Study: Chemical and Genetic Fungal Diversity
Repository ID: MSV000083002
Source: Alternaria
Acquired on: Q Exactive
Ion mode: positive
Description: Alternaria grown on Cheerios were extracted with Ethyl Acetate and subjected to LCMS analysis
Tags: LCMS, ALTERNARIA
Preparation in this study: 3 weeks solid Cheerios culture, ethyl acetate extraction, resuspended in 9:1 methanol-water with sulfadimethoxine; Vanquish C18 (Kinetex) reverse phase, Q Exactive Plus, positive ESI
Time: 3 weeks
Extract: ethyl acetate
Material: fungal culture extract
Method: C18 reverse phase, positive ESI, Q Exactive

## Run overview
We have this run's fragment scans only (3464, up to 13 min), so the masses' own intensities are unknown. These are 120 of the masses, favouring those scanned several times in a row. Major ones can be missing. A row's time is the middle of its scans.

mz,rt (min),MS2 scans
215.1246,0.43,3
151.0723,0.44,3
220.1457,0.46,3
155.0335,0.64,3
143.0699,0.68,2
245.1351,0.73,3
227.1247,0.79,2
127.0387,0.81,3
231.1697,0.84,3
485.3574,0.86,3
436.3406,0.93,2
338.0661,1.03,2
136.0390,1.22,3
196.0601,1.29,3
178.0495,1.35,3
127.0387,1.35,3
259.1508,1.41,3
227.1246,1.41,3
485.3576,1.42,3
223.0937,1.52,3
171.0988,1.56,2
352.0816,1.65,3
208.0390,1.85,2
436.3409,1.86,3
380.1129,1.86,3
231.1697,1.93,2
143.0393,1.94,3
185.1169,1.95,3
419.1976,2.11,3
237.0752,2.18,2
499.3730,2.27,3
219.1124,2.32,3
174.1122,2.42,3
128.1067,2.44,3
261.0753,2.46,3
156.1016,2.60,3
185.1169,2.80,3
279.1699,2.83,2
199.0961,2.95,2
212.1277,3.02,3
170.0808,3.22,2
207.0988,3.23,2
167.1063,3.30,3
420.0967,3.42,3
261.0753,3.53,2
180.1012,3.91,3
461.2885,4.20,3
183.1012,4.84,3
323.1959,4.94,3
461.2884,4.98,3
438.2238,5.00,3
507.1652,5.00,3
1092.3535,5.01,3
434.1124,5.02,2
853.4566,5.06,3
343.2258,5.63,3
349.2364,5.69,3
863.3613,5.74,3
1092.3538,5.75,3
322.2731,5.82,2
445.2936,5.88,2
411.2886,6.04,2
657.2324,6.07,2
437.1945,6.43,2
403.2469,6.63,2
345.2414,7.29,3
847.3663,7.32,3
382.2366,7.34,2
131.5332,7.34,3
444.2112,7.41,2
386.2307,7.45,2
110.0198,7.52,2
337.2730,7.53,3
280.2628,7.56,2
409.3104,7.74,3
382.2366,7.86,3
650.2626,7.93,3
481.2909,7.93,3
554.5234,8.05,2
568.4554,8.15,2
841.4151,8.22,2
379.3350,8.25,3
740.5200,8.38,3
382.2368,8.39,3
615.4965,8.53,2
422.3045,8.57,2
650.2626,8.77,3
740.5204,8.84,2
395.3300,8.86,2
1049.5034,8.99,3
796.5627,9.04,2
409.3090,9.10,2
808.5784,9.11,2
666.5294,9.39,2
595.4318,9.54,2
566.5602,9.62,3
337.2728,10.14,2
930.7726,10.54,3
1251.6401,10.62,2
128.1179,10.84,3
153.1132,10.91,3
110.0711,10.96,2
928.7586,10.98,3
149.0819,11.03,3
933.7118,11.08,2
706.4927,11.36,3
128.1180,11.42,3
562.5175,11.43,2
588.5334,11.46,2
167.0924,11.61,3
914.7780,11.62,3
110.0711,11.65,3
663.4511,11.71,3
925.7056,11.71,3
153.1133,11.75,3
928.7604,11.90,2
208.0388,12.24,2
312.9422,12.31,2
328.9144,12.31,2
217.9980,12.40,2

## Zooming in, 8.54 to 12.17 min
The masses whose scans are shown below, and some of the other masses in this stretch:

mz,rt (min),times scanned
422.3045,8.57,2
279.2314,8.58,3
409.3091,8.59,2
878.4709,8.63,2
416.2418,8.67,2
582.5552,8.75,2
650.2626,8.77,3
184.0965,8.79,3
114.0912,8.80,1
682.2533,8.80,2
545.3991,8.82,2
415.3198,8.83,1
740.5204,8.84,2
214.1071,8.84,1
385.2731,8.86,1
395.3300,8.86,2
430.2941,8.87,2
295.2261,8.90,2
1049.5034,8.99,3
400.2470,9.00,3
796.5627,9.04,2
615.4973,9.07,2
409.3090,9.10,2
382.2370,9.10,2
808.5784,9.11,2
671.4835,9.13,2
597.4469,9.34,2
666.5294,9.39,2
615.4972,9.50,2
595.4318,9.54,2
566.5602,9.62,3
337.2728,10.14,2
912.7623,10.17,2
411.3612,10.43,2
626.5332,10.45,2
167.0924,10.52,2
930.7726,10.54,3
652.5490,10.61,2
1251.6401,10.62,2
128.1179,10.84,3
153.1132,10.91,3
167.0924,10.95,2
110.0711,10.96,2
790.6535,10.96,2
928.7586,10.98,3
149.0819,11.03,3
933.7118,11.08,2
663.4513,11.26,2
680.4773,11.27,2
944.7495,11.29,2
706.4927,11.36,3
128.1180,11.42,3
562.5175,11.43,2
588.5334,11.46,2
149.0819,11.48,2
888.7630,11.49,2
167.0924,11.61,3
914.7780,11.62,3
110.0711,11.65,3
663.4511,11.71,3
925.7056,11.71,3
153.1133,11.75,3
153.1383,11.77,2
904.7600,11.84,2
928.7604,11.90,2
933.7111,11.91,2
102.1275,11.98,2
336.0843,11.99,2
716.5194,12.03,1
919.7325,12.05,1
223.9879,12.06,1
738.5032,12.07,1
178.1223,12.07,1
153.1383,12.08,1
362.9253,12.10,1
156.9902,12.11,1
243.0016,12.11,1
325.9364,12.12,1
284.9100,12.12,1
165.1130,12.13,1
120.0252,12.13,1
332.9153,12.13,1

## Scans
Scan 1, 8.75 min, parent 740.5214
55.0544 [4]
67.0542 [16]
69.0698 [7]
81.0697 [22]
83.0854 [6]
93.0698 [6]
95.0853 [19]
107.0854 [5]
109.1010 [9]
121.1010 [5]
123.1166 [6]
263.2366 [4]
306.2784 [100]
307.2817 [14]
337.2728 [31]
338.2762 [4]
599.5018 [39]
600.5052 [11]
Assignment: Fragments are those of a phosphatidylethanolamine. Mass fits PE 36:4, C41H74NO8P, as [M+H]+. Only the total of carbons and double bonds is known.
Annotated peaks:
  599.5018: C39H67O4+ loss of C2H8NO4P
  337.2728: C21H37O3+
  306.2784: C20H36NO+
  263.2366: C18H31O+
  123.1166: C9H15+
  121.1010: C9H13+
  109.1010: C8H13+
  107.0854: C8H11+
  95.0853: C7H11+
  93.0698: C7H9+
  83.0854: C6H11+
  81.0697: C6H9+
  69.0698: C5H9+
  67.0542: C5H7+

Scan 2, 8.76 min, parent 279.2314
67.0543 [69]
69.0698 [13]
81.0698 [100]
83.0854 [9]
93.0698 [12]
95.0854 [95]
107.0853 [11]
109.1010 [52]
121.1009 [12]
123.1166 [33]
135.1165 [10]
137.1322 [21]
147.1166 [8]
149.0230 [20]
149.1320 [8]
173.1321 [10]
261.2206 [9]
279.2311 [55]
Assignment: Ion formula C18H31O2+; adduct and structure open. Likely class: Fatty Acyls.
Annotated peaks:
  279.2311: C18H31O2+ (precursor)
  261.2206: C18H29O+ loss of H2O
  149.1320: C11H17+ loss of C7H14O2
  147.1166: C11H15+ loss of C7H16O2
  137.1322: C10H17+ loss of C8H14O2
  135.1165: C10H15+ loss of C8H16O2
  123.1166: C9H15+ loss of C9H16O2
  121.1009: C9H13+ loss of C9H18O2
  109.1010: C8H13+ loss of C10H18O2
  107.0853: C8H11+ loss of C10H20O2
  95.0854: C7H11+ loss of C11H20O2
  93.0698: C7H9+ loss of C11H22O2
  83.0854: C6H11+ loss of C12H20O2
  81.0698: C6H9+ loss of C12H22O2
  69.0698: C5H9+
  67.0543: C5H7+

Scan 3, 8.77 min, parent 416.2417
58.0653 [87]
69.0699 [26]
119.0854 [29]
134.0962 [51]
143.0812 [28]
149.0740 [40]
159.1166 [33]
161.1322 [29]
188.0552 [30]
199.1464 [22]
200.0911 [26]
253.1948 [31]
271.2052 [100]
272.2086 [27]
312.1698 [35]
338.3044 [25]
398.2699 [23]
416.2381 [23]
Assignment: Ion C24H34NO5+, likely [M+H]+ of C24H33NO5; structure open.
Annotated peaks:
  416.2381: C24H34NO5+ (precursor)
  271.2052: C19H27O+ loss of C5H7NO4
  253.1948: C19H25+ loss of C5H9NO5
  200.0911: C9H14NO4+
  188.0552: C7H10NO5+
  161.1322: C12H17+
  159.1166: C12H15+
  134.0962: C9H12N+
  119.0854: C9H11+
  69.0699: C5H9+
  58.0653: C3H8N+

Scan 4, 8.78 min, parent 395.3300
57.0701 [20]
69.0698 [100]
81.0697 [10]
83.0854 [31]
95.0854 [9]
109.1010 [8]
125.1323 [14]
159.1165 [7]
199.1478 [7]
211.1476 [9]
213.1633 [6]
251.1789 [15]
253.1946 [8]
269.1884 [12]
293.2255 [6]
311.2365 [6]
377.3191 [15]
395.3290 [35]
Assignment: Ion C28H43O+, likely [M+H]+ of C28H42O; structure open. Likely class: Steroids and steroid derivatives.
Annotated peaks:
  395.3290: C28H43O+ (precursor)
  377.3191: C28H41+ loss of H2O
  311.2365: C22H31O+ loss of C6H12
  293.2255: C22H29+ loss of C6H14O
  253.1946: C19H25+ loss of C9H18O
  251.1789: C19H23+ loss of C9H20O
  213.1633: C16H21+ loss of C12H22O
  211.1476: C16H19+ loss of C12H24O
  199.1478: C15H19+ loss of C13H24O
  159.1165: C12H15+
  125.1323: C9H17+
  109.1010: C8H13+
  95.0854: C7H11+
  83.0854: C6H11+
  81.0697: C6H9+
  69.0698: C5H9+
  57.0701: C4H9+
Ranked candidates:
  CC(C)C(C)C=CC(C)C1CC=C2C3=C(CCC21C)C1(C)CCC(O)CC1=CC3 as [M+H]+ 34%
  Cerevisterol, CC(C)C(C)C=CC(C)C1CCC2C3=CC(O)C4(O)CC(O)CCC4(C)C3CCC21C as [M+H-2H2O]+ 14%
  not listed 52%

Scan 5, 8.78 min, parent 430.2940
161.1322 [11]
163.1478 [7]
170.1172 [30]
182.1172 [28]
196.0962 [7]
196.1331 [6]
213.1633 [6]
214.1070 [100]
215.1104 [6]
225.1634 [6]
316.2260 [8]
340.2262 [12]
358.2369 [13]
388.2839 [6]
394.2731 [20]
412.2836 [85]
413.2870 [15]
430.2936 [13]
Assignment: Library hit: CCC(C)c1c(O)c(C(=O)C2C3C(C)CC(C)CC3C=CC2C2(C)OC2C)c(O)n1C; C26H39NO4; [M+H]+.
Annotated peaks:
  430.2936: C26H40NO4+ (precursor)
  412.2836: C26H38NO3+ loss of H2O
  394.2731: C26H36NO2+ loss of 2 H2O
  388.2839: C24H38NO3+ loss of C2H2O
  358.2369: C22H32NO3+ loss of C4H8O
  340.2262: C22H30NO2+ loss of C4H10O2
  316.2260: C20H30NO2+ loss of C6H10O2
  225.1634: C17H21+
  214.1070: C10H16NO4+
  213.1633: C16H21+
  196.1331: C11H18NO2+
  196.0962: C10H14NO3+
  182.1172: C10H16NO2+
  170.1172: C9H16NO2+
  163.1478: C12H19+
  161.1322: C12H17+

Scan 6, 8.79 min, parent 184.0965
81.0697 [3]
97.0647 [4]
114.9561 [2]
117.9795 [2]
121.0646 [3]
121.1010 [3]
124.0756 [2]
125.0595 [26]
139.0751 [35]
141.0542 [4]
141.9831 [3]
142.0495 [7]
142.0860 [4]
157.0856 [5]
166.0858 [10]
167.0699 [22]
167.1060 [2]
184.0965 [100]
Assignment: Ion C9H14NO3+, likely [M+H]+ of C9H13NO3; structure open.
Annotated peaks:
  184.0965: C9H14NO3+ (precursor)
  167.0699: C9H11O3+ loss of NH3
  166.0858: C9H12NO2+ loss of H2O
  157.0856: C8H13O3+ loss of HCN
  142.0860: C7H12NO2+ loss of C2H2O
  142.0495: C6H8NO3+ loss of C3H6
  141.0542: C7H9O3+ loss of C2H5N
  139.0751: C8H11O2+ loss of CH3NO
  125.0595: C7H9O2+ loss of C2H5NO
  124.0756: C7H10NO+ loss of C2H4O2
  121.0646: C8H9O+ loss of CH5NO2
  97.0647: C6H9O+ loss of C3H5NO2
  81.0697: C6H9+ loss of C3H5NO3
Ranked candidates for C9H13NO3 [M+H]+:
  3-Aipta, CC(=O)C1=C(O)C(C(C)C)NC1=O 15%
  not listed 85%

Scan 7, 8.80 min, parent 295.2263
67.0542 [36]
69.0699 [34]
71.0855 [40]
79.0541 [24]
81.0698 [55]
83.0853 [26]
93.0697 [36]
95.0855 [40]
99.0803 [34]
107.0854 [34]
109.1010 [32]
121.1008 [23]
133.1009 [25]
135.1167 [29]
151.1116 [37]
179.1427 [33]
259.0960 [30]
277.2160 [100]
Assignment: Ion formula C18H31O3+; adduct and structure open.
Annotated peaks:
  277.2160: C18H29O2+ loss of H2O
  179.1427: C12H19O+ loss of C6H12O2
  151.1116: C10H15O+ loss of C8H16O2
  135.1167: C10H15+ loss of C8H16O3
  133.1009: C10H13+ loss of C8H18O3
  121.1008: C9H13+ loss of C9H18O3
  109.1010: C8H13+ loss of C10H18O3
  107.0854: C8H11+ loss of C10H20O3
  99.0803: C6H11O+ loss of C12H20O2
  95.0855: C7H11+
  93.0697: C7H9+
  83.0853: C6H11+
  81.0698: C6H9+
  79.0541: C6H7+
  71.0855: C5H11+
  69.0699: C5H9+
  67.0542: C5H7+

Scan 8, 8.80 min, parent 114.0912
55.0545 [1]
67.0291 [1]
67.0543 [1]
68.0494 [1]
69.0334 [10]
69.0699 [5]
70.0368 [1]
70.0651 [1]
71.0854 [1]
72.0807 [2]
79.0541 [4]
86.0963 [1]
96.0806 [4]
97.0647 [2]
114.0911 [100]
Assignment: Ion formula C6H12NO+; adduct and structure open.
Annotated peaks:
  114.0911: C6H12NO+ (precursor)
  97.0647: C6H9O+ loss of NH3
  96.0806: C6H10N+ loss of H2O
  86.0963: C5H12N+ loss of CO
  79.0541: C6H7+ loss of H2O + NH3
  72.0807: C4H10N+ loss of C2H2O
  71.0854: C5H11+ loss of HNCO
  70.0651: C4H8N+ loss of C2H4O
  69.0699: C5H9+ loss of CH3NO
  69.0334: C4H5O+ loss of C2H7N
  68.0494: C4H6N+ loss of C2H6O
  67.0543: C5H7+ loss of CH5NO
  55.0545: C4H7+ loss of C2H5NO

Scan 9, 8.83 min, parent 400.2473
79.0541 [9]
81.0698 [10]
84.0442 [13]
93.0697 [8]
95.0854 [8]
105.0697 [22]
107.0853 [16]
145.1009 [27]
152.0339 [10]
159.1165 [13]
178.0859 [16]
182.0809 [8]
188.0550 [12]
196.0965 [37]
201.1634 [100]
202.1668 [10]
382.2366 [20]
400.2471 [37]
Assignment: Tentative: Altersetin (C24H33NO4, [M+H]+), C1(=O)C(=C(O)C2(C)C(C=CC=CC)C=CC3CC(C)CCC32)C(O)=NC1C(C)O, or a close isomer. The spectrum does not separate it from CC=CC=CC1C=CC2CC(C)CCC2C1(C)C(=O)c1c(O)[nH]c(C(C)O)c1O.
Annotated peaks:
  400.2471: C24H34NO4+ (precursor)
  382.2366: C24H32NO3+ loss of H2O
  201.1634: C15H21+ loss of C9H13NO4
  196.0965: C10H14NO3+
  182.0809: C9H12NO3+
  178.0859: C10H12NO2+
  159.1165: C12H15+
  152.0339: C7H6NO3+
  145.1009: C11H13+
  107.0853: C8H11+
  105.0697: C8H9+
  95.0854: C7H11+
  93.0697: C7H9+
  84.0442: C4H6NO+
  81.0698: C6H9+
  79.0541: C6H7+

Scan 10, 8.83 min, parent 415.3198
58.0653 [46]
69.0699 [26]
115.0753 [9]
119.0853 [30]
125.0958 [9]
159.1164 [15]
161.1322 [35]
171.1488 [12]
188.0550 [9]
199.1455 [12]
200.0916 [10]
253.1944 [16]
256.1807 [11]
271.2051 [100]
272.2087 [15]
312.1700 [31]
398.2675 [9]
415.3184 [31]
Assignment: Ion C27H43O3+, likely [M+H]+ of C27H42O3; structure open.
Annotated peaks:
  415.3184: C27H43O3+ (precursor)
  271.2051: C19H27O+ loss of C8H16O2
  256.1807: C18H24O+•
  253.1944: C19H25+ loss of C8H18O3
  161.1322: C12H17+
  159.1164: C12H15+
  125.0958: C8H13O+
  119.0853: C9H11+
  115.0753: C6H11O2+
  69.0699: C5H9+
Ranked candidates for C27H42O3 [M+H]+:
  Smilagenone, CC1CCC2(OC1)OC1CC3C4CCC5CC(=O)CCC5(C)C4CCC3(C)C1C2C 25%
  CC1CCC2(OC1)OC1CC3C4CC(O)C56CC5CCC6(C)C4CCC3(C)C1C2C 4%
  not listed 71%

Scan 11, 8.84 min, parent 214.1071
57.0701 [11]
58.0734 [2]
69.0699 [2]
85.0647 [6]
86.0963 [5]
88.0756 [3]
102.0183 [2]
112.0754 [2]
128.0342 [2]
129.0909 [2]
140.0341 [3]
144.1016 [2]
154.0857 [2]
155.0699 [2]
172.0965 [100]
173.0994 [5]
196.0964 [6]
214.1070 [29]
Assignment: Ion formula C10H16NO4+; adduct and structure open.
Annotated peaks:
  214.1070: C10H16NO4+ (precursor)
  196.0964: C10H14NO3+ loss of H2O
  172.0965: C8H14NO3+ loss of C2H2O
  86.0963: C5H12N+ loss of C5H4O4
  85.0647: C5H9O+ loss of C5H7NO3
  57.0701: C4H9+ loss of C6H7NO4

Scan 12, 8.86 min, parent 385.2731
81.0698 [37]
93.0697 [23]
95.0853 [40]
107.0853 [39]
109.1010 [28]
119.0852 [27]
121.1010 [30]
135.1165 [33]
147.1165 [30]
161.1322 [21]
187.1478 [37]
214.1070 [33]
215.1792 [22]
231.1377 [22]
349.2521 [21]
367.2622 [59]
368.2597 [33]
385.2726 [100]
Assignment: Ion formula C25H37O3+; adduct and structure open. Likely class: Prenol lipids.
Annotated peaks:
  385.2726: C25H37O3+ (precursor)
  367.2622: C25H35O2+ loss of H2O
  349.2521: C25H33O+ loss of 2 H2O
  231.1377: C15H19O2+ loss of C10H18O
  215.1792: C16H23+ loss of C9H14O3
  187.1478: C14H19+ loss of C11H18O3
  161.1322: C12H17+
  147.1165: C11H15+
  135.1165: C10H15+
  121.1010: C9H13+
  119.0852: C9H11+
  109.1010: C8H13+
  107.0853: C8H11+
  95.0853: C7H11+
  93.0697: C7H9+
  81.0698: C6H9+

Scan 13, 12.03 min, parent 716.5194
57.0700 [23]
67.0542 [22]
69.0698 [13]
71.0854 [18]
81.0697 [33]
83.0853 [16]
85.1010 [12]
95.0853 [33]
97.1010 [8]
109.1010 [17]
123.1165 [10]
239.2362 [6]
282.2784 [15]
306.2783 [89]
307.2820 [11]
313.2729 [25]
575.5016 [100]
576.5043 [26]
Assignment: PE 34:2, C39H74NO8P, [M+H]+; phosphatidylethanolamine by its class-specific fragments. Sum composition; the individual chains are not resolved.
Annotated peaks:
  575.5016: C37H67O4+ loss of C2H8NO4P
  313.2729: C19H37O3+
  306.2783: C20H36NO+
  282.2784: C18H36NO+
  239.2362: C16H31O+
  123.1165: C9H15+
  109.1010: C8H13+
  97.1010: C7H13+
  95.0853: C7H11+
  85.1010: C6H13+
  83.0853: C6H11+
  81.0697: C6H9+
  71.0854: C5H11+
  69.0698: C5H9+
  67.0542: C5H7+
  57.0700: C4H9+

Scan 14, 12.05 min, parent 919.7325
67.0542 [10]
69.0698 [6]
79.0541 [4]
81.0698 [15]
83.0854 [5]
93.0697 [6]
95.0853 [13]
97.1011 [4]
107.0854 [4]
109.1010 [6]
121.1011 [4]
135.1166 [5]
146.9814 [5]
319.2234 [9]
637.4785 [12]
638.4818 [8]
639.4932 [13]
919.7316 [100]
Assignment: Low-mass fragments fit 135.1166 C10H15+, 121.1011 C9H13+, 109.1010 C8H13+, 107.0854 C8H11+, 97.1011 C7H13+, 95.0853 C7H11+, 93.0697 C7H9+, 83.0854 C6H11+, 81.0698 C6H9+, 79.0541 C6H7+, 69.0698 C5H9+, 67.0542 C5H7+.

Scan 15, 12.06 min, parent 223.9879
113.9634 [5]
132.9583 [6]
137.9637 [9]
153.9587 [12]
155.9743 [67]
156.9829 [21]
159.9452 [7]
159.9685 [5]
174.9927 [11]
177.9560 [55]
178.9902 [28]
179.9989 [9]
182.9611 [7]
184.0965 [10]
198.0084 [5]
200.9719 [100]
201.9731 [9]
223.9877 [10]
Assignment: Reads as inorganic or metal-containing ion.

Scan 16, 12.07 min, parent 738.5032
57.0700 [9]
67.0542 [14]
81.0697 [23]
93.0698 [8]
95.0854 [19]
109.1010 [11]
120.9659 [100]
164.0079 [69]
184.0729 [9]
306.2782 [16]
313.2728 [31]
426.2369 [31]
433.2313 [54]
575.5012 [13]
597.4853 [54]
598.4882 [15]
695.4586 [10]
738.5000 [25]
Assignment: Appears at about the same time as scan 13, and together they fit one molecule, C39H74NO8P, as [M+H]+ there and [M+Na]+ here. So this ion is probably C39H74NNaO8P+.
Annotated peaks:
  738.5000: C39H74NNaO8P+ (precursor)
  695.4586: C37H69NaO8P+ loss of C2H5N
  433.2313: C19H39NaO7P+
  426.2369: C20H38NNaO5P+
  313.2728: C19H37O3+
  306.2782: C20H36NO+
  164.0079: C2H8NNaO4P+
  109.1010: C8H13+
  95.0854: C7H11+
  93.0698: C7H9+
  81.0697: C6H9+
  67.0542: C5H7+
  57.0700: C4H9+

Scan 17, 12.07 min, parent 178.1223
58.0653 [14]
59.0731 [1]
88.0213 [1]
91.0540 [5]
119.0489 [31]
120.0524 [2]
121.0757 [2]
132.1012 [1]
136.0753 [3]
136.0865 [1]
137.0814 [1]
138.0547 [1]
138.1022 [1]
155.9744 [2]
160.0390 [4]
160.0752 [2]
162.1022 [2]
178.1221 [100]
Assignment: Ion C11H16NO+, likely [M+H]+ of C11H15NO; structure open. This scan alone may not settle the call.
Annotated peaks:
  178.1221: C11H16NO+ (precursor)
  136.0753: C8H10NO+ loss of C3H6
  119.0489: C8H7O+ loss of C3H9N
  91.0540: C7H7+ loss of C4H9NO
  58.0653: C3H8N+ loss of C8H8O

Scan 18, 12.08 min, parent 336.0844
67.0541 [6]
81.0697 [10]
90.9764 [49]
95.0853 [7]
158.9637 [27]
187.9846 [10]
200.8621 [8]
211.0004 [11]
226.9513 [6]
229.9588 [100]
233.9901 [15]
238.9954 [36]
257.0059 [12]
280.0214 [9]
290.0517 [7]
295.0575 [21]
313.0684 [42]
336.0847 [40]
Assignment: Low-mass fragments fit 95.0853 C7H11+, 81.0697 C6H9+, 67.0541 C5H7+.

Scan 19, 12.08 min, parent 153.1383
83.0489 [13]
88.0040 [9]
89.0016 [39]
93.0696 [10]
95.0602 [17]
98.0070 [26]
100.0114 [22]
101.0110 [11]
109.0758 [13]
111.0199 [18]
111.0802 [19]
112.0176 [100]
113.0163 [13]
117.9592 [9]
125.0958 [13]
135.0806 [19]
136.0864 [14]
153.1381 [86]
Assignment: Ion formula C9H17N2+; adduct and structure open. Another ion of the same compound would help confirm this. Much of the strong signal is not assigned to this ion.

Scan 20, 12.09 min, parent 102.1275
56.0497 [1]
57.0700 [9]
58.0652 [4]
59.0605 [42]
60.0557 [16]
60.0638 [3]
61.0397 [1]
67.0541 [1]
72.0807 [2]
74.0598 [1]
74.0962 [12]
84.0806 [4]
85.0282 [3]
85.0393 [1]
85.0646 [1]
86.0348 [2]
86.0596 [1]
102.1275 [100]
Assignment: Ion formula C6H16N+; adduct and structure open.

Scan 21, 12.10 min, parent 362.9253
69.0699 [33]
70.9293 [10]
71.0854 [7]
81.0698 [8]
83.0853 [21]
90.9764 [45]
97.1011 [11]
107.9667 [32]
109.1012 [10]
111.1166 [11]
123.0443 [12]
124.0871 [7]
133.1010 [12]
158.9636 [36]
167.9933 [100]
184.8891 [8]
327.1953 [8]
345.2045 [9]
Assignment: Reads as salt cluster ion. This scan alone may not settle the call.

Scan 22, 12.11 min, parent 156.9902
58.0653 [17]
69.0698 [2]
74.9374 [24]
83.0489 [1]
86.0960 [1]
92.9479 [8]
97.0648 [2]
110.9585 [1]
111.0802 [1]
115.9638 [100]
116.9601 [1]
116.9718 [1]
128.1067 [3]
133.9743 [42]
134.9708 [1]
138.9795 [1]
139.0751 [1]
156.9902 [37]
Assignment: Reads as inorganic or metal-containing ion.

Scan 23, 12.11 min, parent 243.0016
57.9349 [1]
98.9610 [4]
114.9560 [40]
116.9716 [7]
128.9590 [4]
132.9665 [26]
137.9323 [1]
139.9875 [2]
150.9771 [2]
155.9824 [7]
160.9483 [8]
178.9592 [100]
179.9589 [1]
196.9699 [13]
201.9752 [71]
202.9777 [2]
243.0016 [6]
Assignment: Reads as inorganic or metal-containing ion.

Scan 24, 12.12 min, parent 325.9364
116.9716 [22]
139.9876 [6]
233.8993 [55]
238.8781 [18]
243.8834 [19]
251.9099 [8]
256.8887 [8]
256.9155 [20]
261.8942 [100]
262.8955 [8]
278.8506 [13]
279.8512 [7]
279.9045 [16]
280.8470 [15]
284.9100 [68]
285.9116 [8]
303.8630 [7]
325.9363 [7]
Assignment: Reads as inorganic or metal-containing ion.

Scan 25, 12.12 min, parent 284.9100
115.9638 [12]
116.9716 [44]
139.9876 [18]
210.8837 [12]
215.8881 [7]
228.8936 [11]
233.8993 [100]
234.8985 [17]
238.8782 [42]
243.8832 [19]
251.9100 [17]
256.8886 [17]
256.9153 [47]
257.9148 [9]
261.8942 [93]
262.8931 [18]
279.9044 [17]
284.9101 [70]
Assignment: Reads as inorganic or metal-containing ion.

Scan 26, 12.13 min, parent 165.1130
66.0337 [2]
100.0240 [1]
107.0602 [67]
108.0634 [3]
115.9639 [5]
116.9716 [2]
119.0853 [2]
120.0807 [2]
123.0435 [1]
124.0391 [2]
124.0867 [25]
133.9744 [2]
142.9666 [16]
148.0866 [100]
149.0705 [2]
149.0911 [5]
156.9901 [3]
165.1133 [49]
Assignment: Ion C8H13N4+, likely [M+H]+ of C8H12N4; structure open.
Annotated peaks:
  165.1133: C8H13N4+ (precursor)
  148.0866: C8H10N3+ loss of NH3
  124.0867: C6H10N3+ loss of C2H3N
  107.0602: C6H7N2+ loss of C2H6N2
Ranked candidates for C8H12N4 [M+H]+:
  5-ethanimidoyl-2,6-dimethylpyrimidin-4-amine, CC(=N)c1c(C)nc(C)nc1N 13%
  not listed 87%

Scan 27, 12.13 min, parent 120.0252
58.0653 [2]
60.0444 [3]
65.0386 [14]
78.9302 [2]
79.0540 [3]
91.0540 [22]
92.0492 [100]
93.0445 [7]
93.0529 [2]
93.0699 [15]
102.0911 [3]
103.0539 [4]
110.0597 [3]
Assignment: Unassigned.

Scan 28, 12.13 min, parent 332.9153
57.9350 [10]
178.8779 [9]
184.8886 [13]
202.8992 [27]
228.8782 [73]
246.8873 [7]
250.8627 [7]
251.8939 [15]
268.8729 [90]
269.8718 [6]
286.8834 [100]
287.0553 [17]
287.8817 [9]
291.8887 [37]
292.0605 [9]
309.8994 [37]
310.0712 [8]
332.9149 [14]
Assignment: Reads as inorganic or metal-containing ion.

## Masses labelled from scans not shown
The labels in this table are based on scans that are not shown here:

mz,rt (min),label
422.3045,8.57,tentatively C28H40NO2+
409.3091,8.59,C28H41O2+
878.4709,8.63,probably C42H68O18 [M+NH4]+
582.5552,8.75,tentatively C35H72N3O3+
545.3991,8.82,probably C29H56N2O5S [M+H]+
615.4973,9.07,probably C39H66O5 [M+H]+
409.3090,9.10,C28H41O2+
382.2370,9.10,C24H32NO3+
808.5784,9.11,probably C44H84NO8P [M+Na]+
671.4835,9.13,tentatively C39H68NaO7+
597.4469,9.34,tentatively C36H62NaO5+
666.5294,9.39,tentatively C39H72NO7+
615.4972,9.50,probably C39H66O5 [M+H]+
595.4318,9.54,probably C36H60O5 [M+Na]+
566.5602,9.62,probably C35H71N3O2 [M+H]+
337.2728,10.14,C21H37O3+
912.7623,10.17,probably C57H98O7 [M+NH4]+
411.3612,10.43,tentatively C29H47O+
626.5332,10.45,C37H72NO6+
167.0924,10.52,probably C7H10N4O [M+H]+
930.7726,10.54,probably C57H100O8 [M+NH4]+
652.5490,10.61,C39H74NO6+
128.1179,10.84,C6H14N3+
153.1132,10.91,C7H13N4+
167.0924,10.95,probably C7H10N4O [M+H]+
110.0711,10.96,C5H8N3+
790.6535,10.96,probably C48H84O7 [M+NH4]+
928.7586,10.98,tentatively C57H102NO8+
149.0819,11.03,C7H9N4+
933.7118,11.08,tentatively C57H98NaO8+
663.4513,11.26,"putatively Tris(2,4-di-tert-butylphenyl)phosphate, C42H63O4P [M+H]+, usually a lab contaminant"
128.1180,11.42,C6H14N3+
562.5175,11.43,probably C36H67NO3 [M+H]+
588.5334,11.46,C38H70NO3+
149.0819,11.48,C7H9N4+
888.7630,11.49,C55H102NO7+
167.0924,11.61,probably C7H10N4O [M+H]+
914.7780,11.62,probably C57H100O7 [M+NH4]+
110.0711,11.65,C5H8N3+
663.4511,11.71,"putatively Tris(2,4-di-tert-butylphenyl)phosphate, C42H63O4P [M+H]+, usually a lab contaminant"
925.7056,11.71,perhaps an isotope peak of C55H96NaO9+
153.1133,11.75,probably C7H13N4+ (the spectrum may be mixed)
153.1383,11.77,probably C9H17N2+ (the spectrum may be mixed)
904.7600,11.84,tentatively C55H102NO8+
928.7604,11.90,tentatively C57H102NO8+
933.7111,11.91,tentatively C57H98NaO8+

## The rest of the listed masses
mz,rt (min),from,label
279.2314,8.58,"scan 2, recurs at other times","C18H31O2+ (perhaps background, or a peak's tail)"
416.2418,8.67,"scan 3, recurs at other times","probably C24H33NO5 [M+H]+ (perhaps background, or a peak's tail)"
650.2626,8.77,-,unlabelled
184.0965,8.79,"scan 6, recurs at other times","probably C9H13NO3 [M+H]+ (perhaps background, or a peak's tail)"
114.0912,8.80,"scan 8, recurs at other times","C6H12NO+ (perhaps background, or a peak's tail)"
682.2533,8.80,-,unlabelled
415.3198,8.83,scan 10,probably C27H42O3 [M+H]+
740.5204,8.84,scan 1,"PE 36:4, C41H74NO8P [M+H]+"
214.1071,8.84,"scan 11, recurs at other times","C10H16NO4+ (perhaps background, or a peak's tail)"
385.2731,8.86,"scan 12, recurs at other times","C25H37O3+ (perhaps background, or a peak's tail)"
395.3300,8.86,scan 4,probably C28H42O [M+H]+
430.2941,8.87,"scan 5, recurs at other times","putatively CCC(C)c1c(O)c(C(=O)C2C3C(C)CC(C)CC3C=CC2C2(C)OC2C)c(O)n1C, C26H39NO4 [M+H]+ (perhaps background, or a peak's tail)"
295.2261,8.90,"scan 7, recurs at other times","C18H31O3+ (perhaps background, or a peak's tail)"
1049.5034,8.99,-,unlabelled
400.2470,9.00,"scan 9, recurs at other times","tentatively Altersetin or an isomer, C24H33NO4 [M+H]+ (perhaps background, or a peak's tail)"
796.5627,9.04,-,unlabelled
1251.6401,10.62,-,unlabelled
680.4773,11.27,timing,"probably [M+NH4]+ of the molecule that gives 663.4513 (putatively Tris(2,4-di-tert-butylphenyl)phosphate), usually a lab contaminant"
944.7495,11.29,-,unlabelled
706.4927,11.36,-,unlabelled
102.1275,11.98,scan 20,probably C6H16N+
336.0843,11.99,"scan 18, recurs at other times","unlabelled (perhaps background, or a peak's tail)"
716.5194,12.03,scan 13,"PE 34:2, C39H74NO8P [M+H]+"
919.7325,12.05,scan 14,unlabelled
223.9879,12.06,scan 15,probably an inorganic or metal-containing ion
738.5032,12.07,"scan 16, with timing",probably [M+Na]+ of the molecule that gives 716.5194 (PE 34:2)
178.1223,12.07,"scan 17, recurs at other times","probably C11H15NO [M+H]+ (perhaps background, or a peak's tail)"
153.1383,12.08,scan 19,probably C9H17N2+ (the spectrum may be mixed)
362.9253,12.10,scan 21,probably a salt cluster ion
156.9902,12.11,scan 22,probably an inorganic or metal-containing ion
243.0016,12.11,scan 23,probably an inorganic or metal-containing ion
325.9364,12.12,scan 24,probably an inorganic or metal-containing ion
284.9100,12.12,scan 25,probably an inorganic or metal-containing ion
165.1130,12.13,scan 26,probably C8H12N4 [M+H]+
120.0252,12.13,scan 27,unlabelled
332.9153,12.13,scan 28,probably an inorganic or metal-containing ion

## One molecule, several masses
- At 11.26 min, 2 masses probably come from one molecule, putatively Tris(2,4-di-tert-butylphenyl)phosphate (C42H63O4P), usually a lab contaminant: 663.4513 [M+H]+ and 680.4773 [M+NH4]+.
- At 12.03 min, 2 masses probably come from one molecule, PE 34:2 (C39H74NO8P): 716.5194 [M+H]+ and 738.5032 [M+Na]+.